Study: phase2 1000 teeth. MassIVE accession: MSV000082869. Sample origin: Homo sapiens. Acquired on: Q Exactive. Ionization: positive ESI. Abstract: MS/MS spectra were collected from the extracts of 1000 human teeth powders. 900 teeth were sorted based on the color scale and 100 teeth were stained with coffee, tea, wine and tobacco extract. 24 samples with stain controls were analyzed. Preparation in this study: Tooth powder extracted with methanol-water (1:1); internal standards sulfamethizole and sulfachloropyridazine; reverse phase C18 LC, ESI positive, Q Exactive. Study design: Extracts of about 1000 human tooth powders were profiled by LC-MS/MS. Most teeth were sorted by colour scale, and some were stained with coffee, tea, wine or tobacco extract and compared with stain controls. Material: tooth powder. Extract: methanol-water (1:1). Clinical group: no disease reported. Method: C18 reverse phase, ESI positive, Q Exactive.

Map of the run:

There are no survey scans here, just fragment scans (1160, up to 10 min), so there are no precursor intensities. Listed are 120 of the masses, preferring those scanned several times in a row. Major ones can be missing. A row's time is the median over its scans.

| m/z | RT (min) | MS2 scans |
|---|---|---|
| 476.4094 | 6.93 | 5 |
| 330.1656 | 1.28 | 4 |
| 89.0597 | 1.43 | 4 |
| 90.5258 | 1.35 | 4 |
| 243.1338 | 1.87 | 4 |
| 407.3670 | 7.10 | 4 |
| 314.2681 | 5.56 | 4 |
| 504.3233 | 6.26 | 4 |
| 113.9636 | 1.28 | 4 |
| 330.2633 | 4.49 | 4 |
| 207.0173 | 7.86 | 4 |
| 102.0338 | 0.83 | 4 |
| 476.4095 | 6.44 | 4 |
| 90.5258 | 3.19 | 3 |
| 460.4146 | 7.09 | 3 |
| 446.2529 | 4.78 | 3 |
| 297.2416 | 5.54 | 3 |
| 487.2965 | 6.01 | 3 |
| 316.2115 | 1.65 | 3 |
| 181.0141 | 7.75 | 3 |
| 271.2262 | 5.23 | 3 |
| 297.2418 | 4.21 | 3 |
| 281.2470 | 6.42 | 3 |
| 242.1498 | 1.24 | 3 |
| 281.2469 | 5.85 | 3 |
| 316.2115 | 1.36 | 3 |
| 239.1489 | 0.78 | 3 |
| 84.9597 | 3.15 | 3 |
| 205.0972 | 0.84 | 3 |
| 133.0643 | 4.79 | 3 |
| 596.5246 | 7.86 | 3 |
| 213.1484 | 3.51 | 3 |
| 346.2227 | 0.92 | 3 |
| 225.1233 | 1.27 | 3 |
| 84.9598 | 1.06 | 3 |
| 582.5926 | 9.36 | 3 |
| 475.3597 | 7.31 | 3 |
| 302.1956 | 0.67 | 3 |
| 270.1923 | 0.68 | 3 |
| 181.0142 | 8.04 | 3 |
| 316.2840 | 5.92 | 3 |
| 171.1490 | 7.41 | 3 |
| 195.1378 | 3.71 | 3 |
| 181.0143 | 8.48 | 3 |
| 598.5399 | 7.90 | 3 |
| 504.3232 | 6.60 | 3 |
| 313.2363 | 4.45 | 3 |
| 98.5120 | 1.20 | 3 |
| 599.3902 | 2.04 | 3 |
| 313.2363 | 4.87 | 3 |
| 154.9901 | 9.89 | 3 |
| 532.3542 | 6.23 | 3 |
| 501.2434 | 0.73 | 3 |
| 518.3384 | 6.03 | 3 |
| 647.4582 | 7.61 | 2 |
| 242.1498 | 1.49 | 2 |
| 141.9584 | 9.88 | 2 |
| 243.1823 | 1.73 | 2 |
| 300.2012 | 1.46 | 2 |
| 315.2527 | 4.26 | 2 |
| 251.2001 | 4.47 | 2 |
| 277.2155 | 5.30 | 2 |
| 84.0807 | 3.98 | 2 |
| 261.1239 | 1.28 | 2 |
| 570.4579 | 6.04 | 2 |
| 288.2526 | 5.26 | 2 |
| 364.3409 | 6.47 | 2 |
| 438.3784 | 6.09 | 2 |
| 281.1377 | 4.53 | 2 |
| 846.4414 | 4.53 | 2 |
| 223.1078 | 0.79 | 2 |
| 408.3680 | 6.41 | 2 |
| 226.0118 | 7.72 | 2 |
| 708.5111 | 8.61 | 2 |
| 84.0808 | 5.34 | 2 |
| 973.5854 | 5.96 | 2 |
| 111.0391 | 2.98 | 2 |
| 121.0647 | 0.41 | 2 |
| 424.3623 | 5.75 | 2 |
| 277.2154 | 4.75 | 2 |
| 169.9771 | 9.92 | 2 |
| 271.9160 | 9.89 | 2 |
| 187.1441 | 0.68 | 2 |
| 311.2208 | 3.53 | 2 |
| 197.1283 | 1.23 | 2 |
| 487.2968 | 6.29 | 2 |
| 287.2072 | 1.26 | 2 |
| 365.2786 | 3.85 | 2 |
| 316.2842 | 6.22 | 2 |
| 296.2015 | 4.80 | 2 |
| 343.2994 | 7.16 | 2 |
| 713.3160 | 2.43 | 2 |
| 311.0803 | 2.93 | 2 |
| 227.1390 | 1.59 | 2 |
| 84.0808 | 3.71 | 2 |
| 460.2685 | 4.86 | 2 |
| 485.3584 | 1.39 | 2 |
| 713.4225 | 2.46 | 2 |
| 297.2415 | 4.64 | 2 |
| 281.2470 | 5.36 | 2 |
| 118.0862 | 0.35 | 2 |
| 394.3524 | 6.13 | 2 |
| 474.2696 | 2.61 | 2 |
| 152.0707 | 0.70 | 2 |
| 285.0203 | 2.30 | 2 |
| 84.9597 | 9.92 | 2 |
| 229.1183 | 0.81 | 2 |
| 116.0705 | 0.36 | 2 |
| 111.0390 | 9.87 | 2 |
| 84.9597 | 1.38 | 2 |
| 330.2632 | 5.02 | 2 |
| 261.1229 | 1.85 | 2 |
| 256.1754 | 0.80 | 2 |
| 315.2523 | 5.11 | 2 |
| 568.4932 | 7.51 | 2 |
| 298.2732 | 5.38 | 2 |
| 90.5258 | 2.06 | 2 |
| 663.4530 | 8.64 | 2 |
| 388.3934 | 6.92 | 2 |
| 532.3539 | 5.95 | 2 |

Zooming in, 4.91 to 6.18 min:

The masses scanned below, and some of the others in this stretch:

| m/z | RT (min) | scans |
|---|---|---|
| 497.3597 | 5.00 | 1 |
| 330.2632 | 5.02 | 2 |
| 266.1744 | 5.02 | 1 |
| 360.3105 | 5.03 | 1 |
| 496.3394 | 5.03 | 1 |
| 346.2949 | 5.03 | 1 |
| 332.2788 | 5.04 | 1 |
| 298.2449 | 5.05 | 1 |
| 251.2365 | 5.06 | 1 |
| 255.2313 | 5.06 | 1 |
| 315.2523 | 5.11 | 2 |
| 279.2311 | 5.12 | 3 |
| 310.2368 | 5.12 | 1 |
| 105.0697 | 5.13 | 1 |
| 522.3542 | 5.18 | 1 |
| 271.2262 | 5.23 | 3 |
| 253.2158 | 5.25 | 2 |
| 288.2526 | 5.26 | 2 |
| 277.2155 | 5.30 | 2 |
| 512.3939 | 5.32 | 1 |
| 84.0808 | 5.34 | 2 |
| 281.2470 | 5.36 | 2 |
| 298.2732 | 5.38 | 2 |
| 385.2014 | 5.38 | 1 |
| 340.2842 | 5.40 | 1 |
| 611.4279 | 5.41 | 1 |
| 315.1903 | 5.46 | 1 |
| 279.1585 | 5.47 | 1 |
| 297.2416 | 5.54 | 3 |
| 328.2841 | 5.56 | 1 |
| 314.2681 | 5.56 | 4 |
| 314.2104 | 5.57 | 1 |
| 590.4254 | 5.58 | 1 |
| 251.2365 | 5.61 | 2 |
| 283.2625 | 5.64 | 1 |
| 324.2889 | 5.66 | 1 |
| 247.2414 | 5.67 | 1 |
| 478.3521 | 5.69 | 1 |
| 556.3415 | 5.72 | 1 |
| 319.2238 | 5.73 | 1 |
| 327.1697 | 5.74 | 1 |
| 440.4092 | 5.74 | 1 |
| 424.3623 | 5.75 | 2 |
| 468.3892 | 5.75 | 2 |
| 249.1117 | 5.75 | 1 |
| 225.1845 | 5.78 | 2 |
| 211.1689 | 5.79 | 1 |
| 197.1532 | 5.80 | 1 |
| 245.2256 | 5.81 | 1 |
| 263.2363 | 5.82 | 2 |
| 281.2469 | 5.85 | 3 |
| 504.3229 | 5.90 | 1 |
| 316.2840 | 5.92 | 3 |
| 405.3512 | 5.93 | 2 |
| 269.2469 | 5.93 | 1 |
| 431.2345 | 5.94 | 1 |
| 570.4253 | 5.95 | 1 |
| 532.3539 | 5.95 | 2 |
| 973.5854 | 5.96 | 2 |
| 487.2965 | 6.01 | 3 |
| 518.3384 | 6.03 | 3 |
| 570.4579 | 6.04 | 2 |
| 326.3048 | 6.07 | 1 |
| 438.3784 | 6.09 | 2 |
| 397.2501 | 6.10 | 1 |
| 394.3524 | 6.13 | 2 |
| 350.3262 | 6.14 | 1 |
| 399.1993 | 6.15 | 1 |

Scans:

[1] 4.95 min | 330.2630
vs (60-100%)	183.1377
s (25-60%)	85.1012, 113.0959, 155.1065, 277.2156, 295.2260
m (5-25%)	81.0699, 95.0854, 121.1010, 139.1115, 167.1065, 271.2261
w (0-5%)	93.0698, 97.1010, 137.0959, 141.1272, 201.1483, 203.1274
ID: Ion formula C18H36NO4+; adduct and structure open. Likely class: Fatty Acyls.
Peak assignments:
81.0699: C6H9+
85.1012: C6H13+
93.0698: C7H9+
95.0854: C7H11+
113.0959: C7H13O+
121.1010: C9H13+
137.0959: C9H13O+
139.1115: C9H15O+
141.1272: C9H17O+
155.1065: C9H15O2+
167.1065: C10H15O2+
183.1377: C11H19O2+
201.1483: C11H21O3+
203.1274: C10H19O4+
271.2261: C16H31O3+
277.2156: C18H29O2+
295.2260: C18H31O3+

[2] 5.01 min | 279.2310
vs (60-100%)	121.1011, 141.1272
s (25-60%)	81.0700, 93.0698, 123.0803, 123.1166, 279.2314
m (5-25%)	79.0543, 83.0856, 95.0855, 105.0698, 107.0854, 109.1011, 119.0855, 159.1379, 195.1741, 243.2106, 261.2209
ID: Ion formula C18H31O2+; adduct and structure open.
Peak assignments:
79.0543: C6H7+
81.0700: C6H9+
83.0856: C6H11+
93.0698: C7H9+
95.0855: C7H11+
105.0698: C8H9+
107.0854: C8H11+
109.1011: C8H13+
119.0855: C9H11+
121.1011: C9H13+
123.0803: C8H11O+
123.1166: C9H15+
141.1272: C9H17O+
159.1379: C9H19O2+
195.1741: C13H23O+
243.2106: C18H27+
261.2209: C18H29O+
279.2314: precursor

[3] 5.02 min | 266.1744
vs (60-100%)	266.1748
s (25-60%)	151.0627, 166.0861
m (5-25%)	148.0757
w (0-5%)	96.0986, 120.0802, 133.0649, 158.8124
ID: Likely formula C15H23NO3 ([M+H]+, ion C15H24NO3+). Likely class: Benzene and substituted derivatives.
Possible structures for C15H23NO3 [M+H]+ (probability):
2-butoxyethyl 4-(dimethylamino)benzoate, CCCCOCCOC(=O)c1ccc(N(C)C)cc1 (0.46)
6-hydroxyhexyl 4-(dimethylamino)benzoate, CN(C)c1ccc(C(=O)OCCCCCCO)cc1 (0.23)
other (0.31)
Peak assignments:
120.0802: C8H10N+
148.0757: C9H10NO+
151.0627: C8H9NO2+•
166.0861: C9H12NO2+
266.1748: precursor

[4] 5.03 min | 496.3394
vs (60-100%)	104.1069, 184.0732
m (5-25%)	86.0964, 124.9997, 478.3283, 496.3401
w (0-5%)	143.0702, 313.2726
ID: LPC 16:0, C24H50NO7P, [M+H]+; lysophosphatidylcholine by its class-specific fragments. The spectrum gives chain length, not branching or attachment site.
Peak assignments:
86.0964: C5H12N+
104.1069: C5H14NO+
124.9997: C2H6O4P+
184.0732: C5H15NO4P+
478.3283: C24H49NO6P+
496.3401: precursor

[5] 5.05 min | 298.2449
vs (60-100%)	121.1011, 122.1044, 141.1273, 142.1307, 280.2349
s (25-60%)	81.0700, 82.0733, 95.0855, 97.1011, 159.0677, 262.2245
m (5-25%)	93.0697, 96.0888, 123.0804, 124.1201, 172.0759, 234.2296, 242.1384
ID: Ion formula C18H33O3+; adduct and structure open. What was isolated is the M+1 isotope of that ion.

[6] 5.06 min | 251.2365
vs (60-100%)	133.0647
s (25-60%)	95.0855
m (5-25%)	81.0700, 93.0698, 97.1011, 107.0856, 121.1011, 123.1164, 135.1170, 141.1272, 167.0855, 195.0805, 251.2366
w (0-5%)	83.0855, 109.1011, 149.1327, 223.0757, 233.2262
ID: Ion formula probably C17H31O+. The call may need more than this one scan.

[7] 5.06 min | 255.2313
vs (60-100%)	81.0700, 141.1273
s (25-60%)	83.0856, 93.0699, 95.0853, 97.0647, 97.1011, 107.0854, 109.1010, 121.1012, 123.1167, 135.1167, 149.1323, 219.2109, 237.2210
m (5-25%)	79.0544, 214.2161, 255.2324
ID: Ion formula C16H31O2+; adduct and structure open.
Peak assignments:
79.0544: C6H7+
81.0700: C6H9+
83.0856: C6H11+
93.0699: C7H9+
95.0853: C7H11+
97.0647: C6H9O+
97.1011: C7H13+
107.0854: C8H11+
109.1010: C8H13+
121.1012: C9H13+
123.1167: C9H15+
135.1167: C10H15+
141.1273: C9H17O+
219.2109: C16H27+
237.2210: C16H29O+
255.2324: precursor

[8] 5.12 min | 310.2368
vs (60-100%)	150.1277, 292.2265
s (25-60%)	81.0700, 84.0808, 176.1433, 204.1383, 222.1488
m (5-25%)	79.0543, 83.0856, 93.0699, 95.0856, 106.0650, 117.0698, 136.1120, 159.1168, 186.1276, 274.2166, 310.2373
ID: Likely formula C18H31NO3 ([M+H]+, ion C18H32NO3+).
Possible structures for C18H31NO3 [M+H]+ (probability):
8-(3-hydroxyimino-2-pentylcyclopenten-1-yl)octanoic acid, CCCCCC1=C(CCCCCCCC(=O)O)CCC1=NO (0.31)
other (0.69)
Peak assignments:
79.0543: C6H7+
81.0700: C6H9+
83.0856: C6H11+
84.0808: C5H10N+
93.0699: C7H9+
95.0856: C7H11+
106.0650: C7H8N+
117.0698: C9H9+
136.1120: C9H14N+
150.1277: C10H16N+
159.1168: C12H15+
176.1433: C12H18N+
222.1488: C13H20NO2+
274.2166: C18H28NO+
292.2265: C18H30NO2+
310.2373: precursor

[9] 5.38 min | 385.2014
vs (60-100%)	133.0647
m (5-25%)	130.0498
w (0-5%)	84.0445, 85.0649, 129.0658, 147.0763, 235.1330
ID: Ion formula probably C18H34NaO5S+. A better scan would help confirm this.
Peak assignments:
133.0647: C9H9O+

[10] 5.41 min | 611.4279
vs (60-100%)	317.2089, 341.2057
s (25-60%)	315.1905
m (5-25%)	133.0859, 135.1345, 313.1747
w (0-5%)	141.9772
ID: Ion formula C36H60NaO6+; adduct and structure open. This ion alone may not settle the call.

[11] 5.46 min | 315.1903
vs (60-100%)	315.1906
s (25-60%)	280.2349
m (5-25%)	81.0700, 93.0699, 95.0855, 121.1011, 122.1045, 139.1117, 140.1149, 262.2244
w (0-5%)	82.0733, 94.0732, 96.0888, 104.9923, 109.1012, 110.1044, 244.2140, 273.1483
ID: Ion formula probably C18H24N3O2+. What was isolated is the M+1 isotope of that ion.

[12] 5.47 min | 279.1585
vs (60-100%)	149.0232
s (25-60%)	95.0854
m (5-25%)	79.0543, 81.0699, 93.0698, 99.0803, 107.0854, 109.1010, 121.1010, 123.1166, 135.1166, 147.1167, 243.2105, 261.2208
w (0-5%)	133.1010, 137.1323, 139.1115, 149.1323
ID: Tentatively Dibutyl phthalate, CCCCOC(=O)c1ccccc1C(=O)OCCCC or a related isomer (C16H22O4, [M+H]+). Likely class: Benzene and substituted derivatives.
Peak assignments:
79.0543: C6H7+
81.0699: C6H9+
93.0698: C7H9+
95.0854: C7H11+
99.0803: C6H11O+
107.0854: C8H11+
109.1010: C8H13+
121.1010: C9H13+
123.1166: C9H15+
133.1010: C10H13+
135.1166: C10H15+
139.1115: C9H15O+
147.1167: C11H15+
149.0232: C8H5O3+
149.1323: C11H17+

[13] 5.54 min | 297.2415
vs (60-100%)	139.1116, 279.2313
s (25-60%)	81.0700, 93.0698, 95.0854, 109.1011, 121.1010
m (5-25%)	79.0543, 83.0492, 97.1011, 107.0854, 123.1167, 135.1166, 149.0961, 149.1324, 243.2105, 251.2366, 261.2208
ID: Likely the lipid FA 18:2;O (C18H32O3, [M+H]+).
Peak assignments:
79.0543: C6H7+
81.0700: C6H9+
83.0492: C5H7O+
93.0698: C7H9+
95.0854: C7H11+
97.1011: C7H13+
107.0854: C8H11+
109.1011: C8H13+
121.1010: C9H13+
123.1167: C9H15+
135.1166: C10H15+
139.1116: C9H15O+
149.0961: C10H13O+
149.1324: C11H17+
243.2105: C18H27+
251.2366: C17H31O+
261.2208: C18H29O+
279.2313: C18H31O2+

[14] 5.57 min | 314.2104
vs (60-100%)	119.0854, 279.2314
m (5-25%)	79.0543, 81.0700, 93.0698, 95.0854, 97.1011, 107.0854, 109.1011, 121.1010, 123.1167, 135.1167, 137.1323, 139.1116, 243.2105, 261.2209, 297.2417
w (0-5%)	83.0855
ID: Ion formula C20H28NO2+; adduct and structure open. A better scan would help confirm this.
Peak assignments:
79.0543: C6H7+
81.0700: C6H9+
83.0855: C6H11+
93.0698: C7H9+
95.0854: C7H11+
97.1011: C7H13+
107.0854: C8H11+
109.1011: C8H13+
119.0854: C9H11+
121.1010: C9H13+
123.1167: C9H15+
135.1167: C10H15+
137.1323: C10H17+
139.1116: C9H15O+
243.2105: C18H27+

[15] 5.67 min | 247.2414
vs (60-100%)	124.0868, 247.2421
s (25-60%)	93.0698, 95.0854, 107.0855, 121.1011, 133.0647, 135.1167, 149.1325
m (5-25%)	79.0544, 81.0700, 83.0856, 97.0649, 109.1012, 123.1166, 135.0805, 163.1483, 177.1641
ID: Ion formula C18H31+; adduct and structure open.
Peak assignments:
79.0544: C6H7+
81.0700: C6H9+
83.0856: C6H11+
93.0698: C7H9+
95.0854: C7H11+
107.0855: C8H11+
109.1012: C8H13+
121.1011: C9H13+
123.1166: C9H15+
135.1167: C10H15+
149.1325: C11H17+
163.1483: C12H19+
177.1641: C13H21+
247.2421: precursor

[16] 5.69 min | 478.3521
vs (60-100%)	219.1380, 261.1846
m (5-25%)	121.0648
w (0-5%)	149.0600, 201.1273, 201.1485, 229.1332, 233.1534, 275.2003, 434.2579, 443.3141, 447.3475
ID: Candidate ion formulas, none certain: C28H48NO5+ 0.90. Top candidate: [M+H]+ of C28H47NO5. Under C28H48NO5+: assigned product ions: 261.1846 C17H25O2+, 219.1380 C14H19O2+, 121.0648 C8H9O+. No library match.

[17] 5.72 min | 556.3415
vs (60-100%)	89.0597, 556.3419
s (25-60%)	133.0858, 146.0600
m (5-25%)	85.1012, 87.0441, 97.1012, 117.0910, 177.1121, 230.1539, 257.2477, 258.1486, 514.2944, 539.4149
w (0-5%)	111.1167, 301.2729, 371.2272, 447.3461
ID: Small ions: 133.0858 C6H13O3+, 117.0910 C6H13O2+, 97.1012 C7H13+, 89.0597 C4H9O2+, 87.0441 C4H7O2+, 85.1012 C6H13+. No confident formula. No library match.

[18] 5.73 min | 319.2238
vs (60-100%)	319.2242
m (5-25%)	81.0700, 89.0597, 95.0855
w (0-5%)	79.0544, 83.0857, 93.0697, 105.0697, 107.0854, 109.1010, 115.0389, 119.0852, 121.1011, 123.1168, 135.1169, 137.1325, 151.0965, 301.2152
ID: Ion formula probably C18H32NaO3+.
Peak assignments:
79.0544: C6H7+
81.0700: C6H9+
83.0857: C6H11+
93.0697: C7H9+
95.0855: C7H11+
105.0697: C8H9+
107.0854: C8H11+
109.1010: C8H13+
115.0389: C5H7O3+
119.0852: C9H11+
121.1011: C9H13+
123.1168: C9H15+
135.1169: C10H15+
137.1325: C10H17+
319.2242: precursor

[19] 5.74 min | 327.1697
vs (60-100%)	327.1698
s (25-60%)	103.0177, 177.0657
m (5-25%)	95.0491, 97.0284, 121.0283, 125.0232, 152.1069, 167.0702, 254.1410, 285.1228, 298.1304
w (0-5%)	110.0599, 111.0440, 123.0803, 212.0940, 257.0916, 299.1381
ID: Likely formula C19H22N2O3 ([M+H]+, ion C19H23N2O3+).
Peak assignments:
95.0491: C6H7O+
97.0284: C5H5O2+
110.0599: C6H8NO+
111.0440: C6H7O2+
121.0283: C7H5O2+
123.0803: C8H11O+
125.0232: C6H5O3+
152.1069: C9H14NO+
167.0702: C9H11O3+
177.0657: C9H9N2O2+
212.0940: C13H12N2O+•
254.1410: C16H18N2O+•
257.0916: C14H13N2O3+
285.1228: C16H17N2O3+
298.1304: C17H18N2O3+•
299.1381: C17H19N2O3+
327.1698: precursor

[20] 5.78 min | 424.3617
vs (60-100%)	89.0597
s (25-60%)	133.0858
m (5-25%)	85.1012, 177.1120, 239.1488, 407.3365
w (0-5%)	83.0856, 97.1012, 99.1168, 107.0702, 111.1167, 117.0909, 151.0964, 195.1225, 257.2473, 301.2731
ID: Likely Laureth-5, CCCCCCCCCCCCOCCOCCOCCOCCOCCO or a close isomer (C22H46O6, [M+NH4]+). Likely class: Organooxygen compounds.
Peak assignments:
85.1012: C6H13+
151.0964: C6H15O4+
239.1488: C10H23O6+
407.3365: C22H47O6+

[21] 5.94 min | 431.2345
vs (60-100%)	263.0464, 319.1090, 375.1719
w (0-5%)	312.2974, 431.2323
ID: Neutral losses: C4H8 to 375.1719. Candidate ion formulas, none certain: C25H36O4P+ 0.13. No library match.

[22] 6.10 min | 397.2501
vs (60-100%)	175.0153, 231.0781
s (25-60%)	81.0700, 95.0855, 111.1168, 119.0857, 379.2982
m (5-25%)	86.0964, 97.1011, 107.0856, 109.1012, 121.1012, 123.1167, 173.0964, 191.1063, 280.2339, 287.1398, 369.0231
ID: Small ions: 123.1167 C9H15+, 121.1012 C9H13+, 119.0857 C9H11+, 111.1168 C8H15+, 109.1012 C8H13+, 107.0856 C8H11+, 97.1011 C7H13+, 95.0855 C7H11+, 86.0964 C5H12N+, 81.0700 C6H9+. No confident formula. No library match.

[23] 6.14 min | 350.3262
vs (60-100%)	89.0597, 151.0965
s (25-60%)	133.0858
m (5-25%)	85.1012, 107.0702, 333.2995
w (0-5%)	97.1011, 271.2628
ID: Tentatively 2-[2-(2-tridecoxyethoxy)ethoxy]ethanol, CCCCCCCCCCCCCOCCOCCOCCO or a related isomer (C19H40O4, [M+NH4]+). Likely class: Organooxygen compounds.
Peak assignments:
85.1012: C6H13+
107.0702: C4H11O3+
151.0965: C6H15O4+
333.2995: C19H41O4+

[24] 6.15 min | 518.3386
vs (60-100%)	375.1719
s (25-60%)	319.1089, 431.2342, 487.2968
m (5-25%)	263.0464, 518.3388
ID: Neutral losses: CH5N to 487.2968. Candidate ion formulas, none certain: C30H49NO4P+ 0.41. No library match.

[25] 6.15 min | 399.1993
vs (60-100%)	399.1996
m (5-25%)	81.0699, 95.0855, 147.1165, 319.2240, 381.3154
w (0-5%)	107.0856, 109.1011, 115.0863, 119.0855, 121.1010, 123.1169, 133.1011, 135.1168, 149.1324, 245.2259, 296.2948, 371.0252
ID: Small ions: 149.1324 C11H17+, 147.1165 C11H15+, 135.1168 C10H15+, 133.1011 C10H13+, 123.1169 C9H15+, 121.1010 C9H13+, 119.0855 C9H11+, 115.0863 C5H11N2O+, 109.1011 C8H13+, 107.0856 C8H11+, 95.0855 C7H11+, 81.0699 C6H9+. No confident formula. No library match.

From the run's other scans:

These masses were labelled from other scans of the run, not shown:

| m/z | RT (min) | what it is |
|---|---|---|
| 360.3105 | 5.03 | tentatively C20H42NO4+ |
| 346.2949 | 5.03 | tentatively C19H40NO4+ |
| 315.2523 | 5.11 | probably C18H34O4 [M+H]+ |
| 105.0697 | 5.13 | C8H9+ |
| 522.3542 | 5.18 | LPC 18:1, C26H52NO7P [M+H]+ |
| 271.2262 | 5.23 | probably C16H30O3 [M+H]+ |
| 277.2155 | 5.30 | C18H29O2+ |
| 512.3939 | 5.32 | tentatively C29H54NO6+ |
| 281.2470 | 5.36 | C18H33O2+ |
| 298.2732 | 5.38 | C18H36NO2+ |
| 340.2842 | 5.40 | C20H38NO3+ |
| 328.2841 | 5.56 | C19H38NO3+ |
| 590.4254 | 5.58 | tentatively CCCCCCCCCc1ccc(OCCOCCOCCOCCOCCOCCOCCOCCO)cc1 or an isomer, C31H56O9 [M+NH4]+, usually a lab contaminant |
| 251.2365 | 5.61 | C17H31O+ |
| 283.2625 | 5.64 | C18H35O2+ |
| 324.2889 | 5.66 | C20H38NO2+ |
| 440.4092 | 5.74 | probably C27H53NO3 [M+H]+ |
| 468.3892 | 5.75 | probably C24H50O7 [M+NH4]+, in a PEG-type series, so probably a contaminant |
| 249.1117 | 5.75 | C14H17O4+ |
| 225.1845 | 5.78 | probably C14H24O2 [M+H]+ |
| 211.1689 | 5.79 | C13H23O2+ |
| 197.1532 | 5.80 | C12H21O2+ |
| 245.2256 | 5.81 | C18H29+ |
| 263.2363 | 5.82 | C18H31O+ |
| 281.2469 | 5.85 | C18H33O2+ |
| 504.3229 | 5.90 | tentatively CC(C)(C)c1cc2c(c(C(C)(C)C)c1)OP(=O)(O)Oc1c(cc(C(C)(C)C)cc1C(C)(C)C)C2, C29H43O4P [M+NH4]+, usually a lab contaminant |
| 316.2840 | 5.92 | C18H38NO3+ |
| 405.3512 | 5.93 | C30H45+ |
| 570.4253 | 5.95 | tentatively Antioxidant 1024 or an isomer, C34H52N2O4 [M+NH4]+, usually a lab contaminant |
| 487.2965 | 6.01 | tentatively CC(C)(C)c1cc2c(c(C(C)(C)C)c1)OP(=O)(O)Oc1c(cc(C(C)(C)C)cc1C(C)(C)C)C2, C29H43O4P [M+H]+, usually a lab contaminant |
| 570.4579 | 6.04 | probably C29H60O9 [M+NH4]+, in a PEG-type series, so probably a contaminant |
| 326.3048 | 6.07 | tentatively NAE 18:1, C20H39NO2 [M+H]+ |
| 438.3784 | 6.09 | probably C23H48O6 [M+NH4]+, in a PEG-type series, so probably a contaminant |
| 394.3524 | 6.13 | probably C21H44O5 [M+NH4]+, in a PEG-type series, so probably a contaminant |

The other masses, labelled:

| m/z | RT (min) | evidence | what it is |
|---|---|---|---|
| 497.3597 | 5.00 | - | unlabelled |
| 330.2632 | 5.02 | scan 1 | C18H36NO4+ |
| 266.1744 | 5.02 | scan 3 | probably C15H23NO3 [M+H]+ |
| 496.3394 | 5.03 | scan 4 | LPC 16:0, C24H50NO7P [M+H]+ |
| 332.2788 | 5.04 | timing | probably [M+NH4]+ of the molecule that gives 315.2523 (C18H34O4) |
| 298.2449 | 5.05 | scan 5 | perhaps an isotope peak of C18H33O3+ |
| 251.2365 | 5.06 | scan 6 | tentatively C17H31O+ |
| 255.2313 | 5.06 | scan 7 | C16H31O2+ |
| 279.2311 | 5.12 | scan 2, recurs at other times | C18H31O2+ (perhaps background, or a peak's tail) |
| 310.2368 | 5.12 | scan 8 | probably C18H31NO3 [M+H]+ |
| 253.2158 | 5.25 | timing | probably [M+H-H2O]+ of the molecule that gives 271.2262 (C16H30O3) |
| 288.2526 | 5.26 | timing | probably [M+NH4]+ of the molecule that gives 271.2262 (C16H30O3) |
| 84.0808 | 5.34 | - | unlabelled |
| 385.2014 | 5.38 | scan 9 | tentatively C18H34NaO5S+ |
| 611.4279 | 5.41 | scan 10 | probably C36H60NaO6+ |
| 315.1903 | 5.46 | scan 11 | perhaps an isotope peak of C18H24N3O2+ |
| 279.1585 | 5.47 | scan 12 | tentatively Dibutyl phthalate or an isomer, C16H22O4 [M+H]+, usually a lab contaminant |
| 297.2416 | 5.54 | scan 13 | likely FA 18:2;O, C18H32O3 [M+H]+ |
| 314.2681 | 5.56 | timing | probably [M+NH4]+ of the molecule that gives 297.2416 (likely FA 18:2;O) |
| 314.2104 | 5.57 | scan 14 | probably C20H28NO2+ |
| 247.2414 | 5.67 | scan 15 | C18H31+ |
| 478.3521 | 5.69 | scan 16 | unlabelled |
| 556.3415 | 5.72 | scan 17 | unlabelled |
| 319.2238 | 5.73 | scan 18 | tentatively C18H32NaO3+ |
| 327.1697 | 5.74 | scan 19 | probably C19H22N2O3 [M+H]+ |
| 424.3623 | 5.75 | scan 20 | likely Laureth-5 or an isomer, C22H46O6 [M+NH4]+, usually a lab contaminant |
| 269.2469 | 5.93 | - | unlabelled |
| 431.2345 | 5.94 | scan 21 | unlabelled |
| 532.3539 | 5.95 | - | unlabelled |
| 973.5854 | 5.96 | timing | probably [2M+H]+ of the molecule that gives 487.2965 (C29H43O4P), usually a lab contaminant |
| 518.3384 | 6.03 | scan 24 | unlabelled |
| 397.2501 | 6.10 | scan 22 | unlabelled |
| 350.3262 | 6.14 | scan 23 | tentatively 2-[2-(2-tridecoxyethoxy)ethoxy]ethanol or an isomer, C19H40O4 [M+NH4]+, usually a lab contaminant |
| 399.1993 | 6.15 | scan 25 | unlabelled |

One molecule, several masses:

- At 5.11 min, 2 masses probably come from one molecule, C18H34O4: 315.2523 [M+H]+ and 332.2788 [M+NH4]+.
- At 5.23 min, 3 masses probably come from one molecule, C16H30O3: 271.2262 [M+H]+, 288.2526 [M+NH4]+ and 253.2158 [M+H-H2O]+.
- At 5.54 min, 2 masses probably come from one molecule, likely FA 18:2;O (C18H32O3): 297.2416 [M+H]+ and 314.2681 [M+NH4]+.
- At 6.01 min, 2 masses probably come from one molecule, tentatively CC(C)(C)c1cc2c(c(C(C)(C)C)c1)OP(=O)(O)Oc1c(cc(C(C)(C)C)cc1C(C)(C)C)C2 (C29H43O4P), usually a lab contaminant: 487.2965 [M+H]+ and 973.5854 [2M+H]+.